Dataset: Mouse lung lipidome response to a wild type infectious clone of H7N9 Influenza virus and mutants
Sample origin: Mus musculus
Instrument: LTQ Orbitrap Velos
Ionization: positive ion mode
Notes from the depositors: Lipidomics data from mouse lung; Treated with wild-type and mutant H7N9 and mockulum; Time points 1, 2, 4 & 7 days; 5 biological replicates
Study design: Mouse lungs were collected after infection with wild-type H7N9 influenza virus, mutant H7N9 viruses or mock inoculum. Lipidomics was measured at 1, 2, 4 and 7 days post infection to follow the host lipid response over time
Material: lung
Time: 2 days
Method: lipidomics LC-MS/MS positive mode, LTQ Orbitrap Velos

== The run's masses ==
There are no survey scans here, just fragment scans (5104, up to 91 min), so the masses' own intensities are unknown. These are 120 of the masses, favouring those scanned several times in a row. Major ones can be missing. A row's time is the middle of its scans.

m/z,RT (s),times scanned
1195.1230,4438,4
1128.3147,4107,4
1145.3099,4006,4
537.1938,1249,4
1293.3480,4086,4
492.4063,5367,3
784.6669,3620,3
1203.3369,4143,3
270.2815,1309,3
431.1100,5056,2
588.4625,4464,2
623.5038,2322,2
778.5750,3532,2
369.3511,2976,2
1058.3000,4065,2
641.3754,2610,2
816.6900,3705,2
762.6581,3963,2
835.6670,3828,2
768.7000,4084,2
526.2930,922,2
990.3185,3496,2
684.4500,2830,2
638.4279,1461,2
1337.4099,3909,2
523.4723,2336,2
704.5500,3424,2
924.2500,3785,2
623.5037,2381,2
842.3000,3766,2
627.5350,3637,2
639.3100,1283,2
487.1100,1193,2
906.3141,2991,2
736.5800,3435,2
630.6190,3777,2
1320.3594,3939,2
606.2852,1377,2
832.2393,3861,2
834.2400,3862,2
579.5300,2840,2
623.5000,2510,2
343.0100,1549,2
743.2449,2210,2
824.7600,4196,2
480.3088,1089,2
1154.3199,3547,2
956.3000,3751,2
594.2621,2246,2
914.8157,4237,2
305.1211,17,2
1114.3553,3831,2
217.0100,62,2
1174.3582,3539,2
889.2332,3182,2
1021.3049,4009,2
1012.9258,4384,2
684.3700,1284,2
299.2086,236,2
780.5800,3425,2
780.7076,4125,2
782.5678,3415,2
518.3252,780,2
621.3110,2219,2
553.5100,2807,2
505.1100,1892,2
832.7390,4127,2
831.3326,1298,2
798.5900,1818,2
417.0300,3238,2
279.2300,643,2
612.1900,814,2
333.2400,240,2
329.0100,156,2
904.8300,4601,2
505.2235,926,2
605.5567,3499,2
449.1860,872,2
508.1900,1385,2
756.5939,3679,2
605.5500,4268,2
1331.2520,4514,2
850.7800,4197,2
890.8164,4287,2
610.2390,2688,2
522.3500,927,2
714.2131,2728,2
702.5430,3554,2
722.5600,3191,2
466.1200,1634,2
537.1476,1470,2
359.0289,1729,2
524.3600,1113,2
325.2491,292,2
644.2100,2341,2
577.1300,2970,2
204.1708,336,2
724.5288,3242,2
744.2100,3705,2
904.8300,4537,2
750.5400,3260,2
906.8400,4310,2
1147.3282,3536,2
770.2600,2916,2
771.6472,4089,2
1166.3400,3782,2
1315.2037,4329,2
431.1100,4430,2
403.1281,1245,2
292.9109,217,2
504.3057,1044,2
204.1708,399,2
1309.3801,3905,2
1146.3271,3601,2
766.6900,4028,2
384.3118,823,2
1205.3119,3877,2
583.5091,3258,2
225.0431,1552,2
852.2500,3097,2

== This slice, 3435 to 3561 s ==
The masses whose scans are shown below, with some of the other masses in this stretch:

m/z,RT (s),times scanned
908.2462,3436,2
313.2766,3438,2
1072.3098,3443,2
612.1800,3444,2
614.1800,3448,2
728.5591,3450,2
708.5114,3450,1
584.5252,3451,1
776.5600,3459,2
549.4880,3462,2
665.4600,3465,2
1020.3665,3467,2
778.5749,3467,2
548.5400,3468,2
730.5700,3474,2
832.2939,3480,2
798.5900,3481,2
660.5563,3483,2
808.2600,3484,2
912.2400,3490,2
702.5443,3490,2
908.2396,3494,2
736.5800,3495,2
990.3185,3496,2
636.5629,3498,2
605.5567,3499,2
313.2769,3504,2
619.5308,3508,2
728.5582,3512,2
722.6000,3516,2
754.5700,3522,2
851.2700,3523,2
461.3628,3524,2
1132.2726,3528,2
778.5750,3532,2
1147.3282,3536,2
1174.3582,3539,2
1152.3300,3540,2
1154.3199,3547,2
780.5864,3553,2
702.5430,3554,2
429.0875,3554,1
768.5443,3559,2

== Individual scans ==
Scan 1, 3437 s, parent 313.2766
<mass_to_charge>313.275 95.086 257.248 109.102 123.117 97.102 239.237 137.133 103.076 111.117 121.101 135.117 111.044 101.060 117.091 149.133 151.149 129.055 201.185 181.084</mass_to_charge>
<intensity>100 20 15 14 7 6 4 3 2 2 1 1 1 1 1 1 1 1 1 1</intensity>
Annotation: By mass alone: 111.117 C8H15+, 111.044 C6H7O2+, 109.102 C8H13+, 103.076 C5H11O2+, 101.060 C5H9O2+, 97.102 C7H13+, 95.086 C7H11+.

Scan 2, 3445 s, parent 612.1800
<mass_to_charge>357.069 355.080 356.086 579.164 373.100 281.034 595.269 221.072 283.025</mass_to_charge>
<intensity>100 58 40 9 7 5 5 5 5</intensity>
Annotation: Likely siloxane background ion. This scan alone may not settle the call.

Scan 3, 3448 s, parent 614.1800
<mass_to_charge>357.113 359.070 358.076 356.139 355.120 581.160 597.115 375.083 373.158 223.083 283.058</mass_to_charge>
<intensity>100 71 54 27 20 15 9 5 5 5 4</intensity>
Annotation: Formula candidates: C29H32N3O10S+ 0.09.

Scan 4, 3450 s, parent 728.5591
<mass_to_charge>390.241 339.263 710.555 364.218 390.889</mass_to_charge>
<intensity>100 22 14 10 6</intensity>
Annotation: Likely formula C41H78NO7P ([M+H]+, ion C41H79NO7P+). Likely class: Glycerophospholipids. This scan alone may not settle the call.
Assigned peaks: 390.241 C19H37NO5P+

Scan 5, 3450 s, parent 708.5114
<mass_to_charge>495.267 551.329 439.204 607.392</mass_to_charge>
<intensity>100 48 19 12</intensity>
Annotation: Formula candidates: C44H71NO4P+ 0.12.

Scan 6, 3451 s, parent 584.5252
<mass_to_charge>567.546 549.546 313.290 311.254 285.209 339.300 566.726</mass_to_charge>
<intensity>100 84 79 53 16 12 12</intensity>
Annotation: Ion formula probably C35H70NO5+. Much of the strong signal is not assigned to this ion.

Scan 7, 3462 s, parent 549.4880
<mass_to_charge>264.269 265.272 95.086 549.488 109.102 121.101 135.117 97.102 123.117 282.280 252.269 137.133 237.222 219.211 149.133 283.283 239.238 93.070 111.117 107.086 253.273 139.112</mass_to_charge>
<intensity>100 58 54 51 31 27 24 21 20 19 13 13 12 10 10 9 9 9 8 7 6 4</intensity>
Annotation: The ion is C35H65O4+. This scan alone may not settle the call.
Assigned peaks: 93.070 C7H9+ | 95.086 C7H11+ | 97.102 C7H13+ | 107.086 C8H11+ | 109.102 C8H13+ | 111.117 C8H15+ | 121.101 C9H13+ | 123.117 C9H15+ | 135.117 C10H15+ | 137.133 C10H17+ | 139.112 C9H15O+ | 149.133 C11H17+ | 219.211 C16H27+ | 237.222 C16H29O+ | 239.238 C16H31O+ | 549.488 precursor

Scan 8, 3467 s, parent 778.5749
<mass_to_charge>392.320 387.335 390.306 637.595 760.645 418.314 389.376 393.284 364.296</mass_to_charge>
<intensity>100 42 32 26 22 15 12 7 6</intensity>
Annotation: Ion formula probably C45H81NO7P+.
Assigned peaks: 637.595 C44H77O2+

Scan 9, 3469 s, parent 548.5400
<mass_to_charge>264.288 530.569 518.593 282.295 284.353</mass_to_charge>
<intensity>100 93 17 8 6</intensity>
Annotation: The ion is C36H70NO2+. This scan alone may not settle the call. Much of the strong signal is not assigned to this ion.

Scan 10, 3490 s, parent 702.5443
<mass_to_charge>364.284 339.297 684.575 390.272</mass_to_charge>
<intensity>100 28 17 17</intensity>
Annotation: Likely formula C39H76NO7P ([M+H]+, ion C39H77NO7P+). Likely class: Glycerophospholipids. This scan alone may not settle the call.
Assigned peaks: 364.284 C22H38NO3+

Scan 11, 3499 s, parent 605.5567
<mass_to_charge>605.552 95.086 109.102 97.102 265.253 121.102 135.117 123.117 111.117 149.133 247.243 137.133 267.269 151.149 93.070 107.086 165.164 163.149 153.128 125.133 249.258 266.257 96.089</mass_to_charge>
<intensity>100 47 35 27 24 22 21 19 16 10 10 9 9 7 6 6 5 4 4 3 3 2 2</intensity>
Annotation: By mass alone: 165.164 C12H21+, 163.149 C12H19+, 153.128 C10H17O+, 151.149 C11H19+, 149.133 C11H17+, 137.133 C10H17+, 135.117 C10H15+, 125.133 C9H17+, 123.117 C9H15+, 121.102 C9H13+, 111.117 C8H15+, 109.102 C8H13+, 107.086 C8H11+, 97.102 C7H13+, 95.086 C7H11+, 93.070 C7H9+.

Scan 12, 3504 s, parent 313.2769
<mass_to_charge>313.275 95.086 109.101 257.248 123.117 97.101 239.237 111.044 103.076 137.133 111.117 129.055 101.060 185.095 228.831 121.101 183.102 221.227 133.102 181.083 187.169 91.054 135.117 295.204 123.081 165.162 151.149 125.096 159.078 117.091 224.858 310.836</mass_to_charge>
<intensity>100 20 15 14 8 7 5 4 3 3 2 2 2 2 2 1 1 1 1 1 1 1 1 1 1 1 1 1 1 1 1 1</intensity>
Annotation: By mass alone: 111.117 C8H15+, 111.044 C6H7O2+, 109.101 C8H13+, 103.076 C5H11O2+, 101.060 C5H9O2+, 97.101 C7H13+, 95.086 C7H11+, 91.054 C7H7+.

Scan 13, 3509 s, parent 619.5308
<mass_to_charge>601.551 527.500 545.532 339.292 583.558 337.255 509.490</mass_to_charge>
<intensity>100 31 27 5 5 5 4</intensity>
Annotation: The ion is C39H71O5+. This scan alone may not settle the call. Much of the strong signal is not assigned to this ion.

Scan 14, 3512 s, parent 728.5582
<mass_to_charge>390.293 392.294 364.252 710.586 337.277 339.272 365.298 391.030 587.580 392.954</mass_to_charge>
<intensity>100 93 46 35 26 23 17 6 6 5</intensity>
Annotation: Ion formula probably C41H79NO7P+.
Assigned peaks: 337.277 C24H35N+• | 587.580 C40H75O2+

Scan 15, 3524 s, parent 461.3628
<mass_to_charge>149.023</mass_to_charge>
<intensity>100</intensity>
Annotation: Tentatively 1-O-decyl 2-O-undecyl benzene-1,2-dicarboxylate, CCCCCCCCCCCOC(=O)c1ccccc1C(=O)OCCCCCCCCCC or a related isomer (C29H48O4, [M+H]+).
Structure candidates for C29H48O4 [M+H]+, most likely first: 1-O-decyl 2-O-undecyl benzene-1,2-dicarboxylate, CCCCCCCCCCCOC(=O)c1ccccc1C(=O)OCCCCCCCCCC (0.33) | 1-O-decyl 2-O-(9-methyldecyl) benzene-1,2-dicarboxylate, CCCCCCCCCCOC(=O)c1ccccc1C(=O)OCCCCCCCCC(C)C (0.10) | 2-O-(8-methylnonyl) 1-O-undecyl benzene-1,2-dicarboxylate, CCCCCCCCCCCOC(=O)c1ccccc1C(=O)OCCCCCCCC(C)C (0.06) | CC(C)CCCCCCCCCCOC(=O)c1ccccc1C(=O)OCCCCCC(C)C (0.04) | CC(C)CCCCCCCCOC(=O)c1ccccc1C(=O)OCCCCCCCC(C)C (0.03) | other (0.44)
Assigned peaks: 149.023 C8H5O3+

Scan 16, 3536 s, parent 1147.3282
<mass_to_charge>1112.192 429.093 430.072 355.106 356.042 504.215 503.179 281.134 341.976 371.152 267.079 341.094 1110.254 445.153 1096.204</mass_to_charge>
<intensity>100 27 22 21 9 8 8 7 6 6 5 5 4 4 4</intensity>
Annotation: Ion formula probably C54H60NaO26+. Much of the strong signal is not assigned to this ion.

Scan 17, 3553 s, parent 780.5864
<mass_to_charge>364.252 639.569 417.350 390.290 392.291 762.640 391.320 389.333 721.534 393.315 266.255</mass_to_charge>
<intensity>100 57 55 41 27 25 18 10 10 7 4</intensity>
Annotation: Ion formula probably C45H83NO7P+. This scan alone may not settle the call.
Assigned peaks: 391.320 C25H43O3+ | 417.350 C24H50O3P+

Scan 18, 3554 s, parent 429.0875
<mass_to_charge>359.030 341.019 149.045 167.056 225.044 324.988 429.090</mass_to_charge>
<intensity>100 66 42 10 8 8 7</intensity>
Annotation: Likely siloxane background ion.

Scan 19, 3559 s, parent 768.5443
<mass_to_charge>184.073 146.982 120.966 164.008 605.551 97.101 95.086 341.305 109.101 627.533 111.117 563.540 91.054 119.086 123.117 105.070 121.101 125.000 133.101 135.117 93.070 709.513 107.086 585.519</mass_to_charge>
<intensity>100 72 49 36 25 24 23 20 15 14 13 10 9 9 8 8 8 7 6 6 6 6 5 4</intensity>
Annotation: By mass alone: 135.117 C10H15+, 133.101 C10H13+, 123.117 C9H15+, 121.101 C9H13+, 119.086 C9H11+, 111.117 C8H15+, 109.101 C8H13+, 105.070 C8H9+, 97.101 C7H13+, 95.086 C7H11+, 93.070 C7H9+, 91.054 C7H7+.

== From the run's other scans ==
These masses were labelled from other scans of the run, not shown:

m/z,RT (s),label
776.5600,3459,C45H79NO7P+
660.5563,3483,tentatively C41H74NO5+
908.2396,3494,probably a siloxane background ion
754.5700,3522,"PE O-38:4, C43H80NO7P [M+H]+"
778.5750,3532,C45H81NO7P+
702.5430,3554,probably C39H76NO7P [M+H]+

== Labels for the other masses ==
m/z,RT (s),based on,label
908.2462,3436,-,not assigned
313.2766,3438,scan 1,not assigned
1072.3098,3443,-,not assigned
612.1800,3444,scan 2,probably a siloxane background ion
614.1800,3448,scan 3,not assigned
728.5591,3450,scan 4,probably C41H78NO7P [M+H]+
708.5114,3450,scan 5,not assigned
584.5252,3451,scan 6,tentatively C35H70NO5+ (the spectrum may be mixed)
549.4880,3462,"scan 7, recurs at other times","probably C35H65O4+ (perhaps background, or a peak's tail)"
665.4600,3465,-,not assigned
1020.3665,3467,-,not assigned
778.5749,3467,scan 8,tentatively C45H81NO7P+
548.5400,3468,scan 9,probably C36H70NO2+ (the spectrum may be mixed)
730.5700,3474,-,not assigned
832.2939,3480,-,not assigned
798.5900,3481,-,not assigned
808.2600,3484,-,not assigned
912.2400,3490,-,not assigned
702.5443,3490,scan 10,probably C39H76NO7P [M+H]+
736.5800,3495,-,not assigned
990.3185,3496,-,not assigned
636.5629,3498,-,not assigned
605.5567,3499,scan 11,not assigned
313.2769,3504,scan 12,not assigned
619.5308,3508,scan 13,probably C39H71O5+ (the spectrum may be mixed)
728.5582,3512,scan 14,tentatively C41H79NO7P+
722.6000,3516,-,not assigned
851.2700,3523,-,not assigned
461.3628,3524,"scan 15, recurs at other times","tentatively 1-O-decyl 2-O-undecyl benzene-1,2-dicarboxylate or an isomer, C29H48O4 [M+H]+, usually a lab contaminant (perhaps background, or a peak's tail)"
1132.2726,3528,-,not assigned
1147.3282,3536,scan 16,tentatively C54H60NaO26+ (the spectrum may be mixed)
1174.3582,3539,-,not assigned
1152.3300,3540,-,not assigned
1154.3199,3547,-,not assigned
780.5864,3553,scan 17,tentatively C45H83NO7P+
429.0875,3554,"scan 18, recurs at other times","probably a siloxane background ion (perhaps background, or a peak's tail)"
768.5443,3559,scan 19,not assigned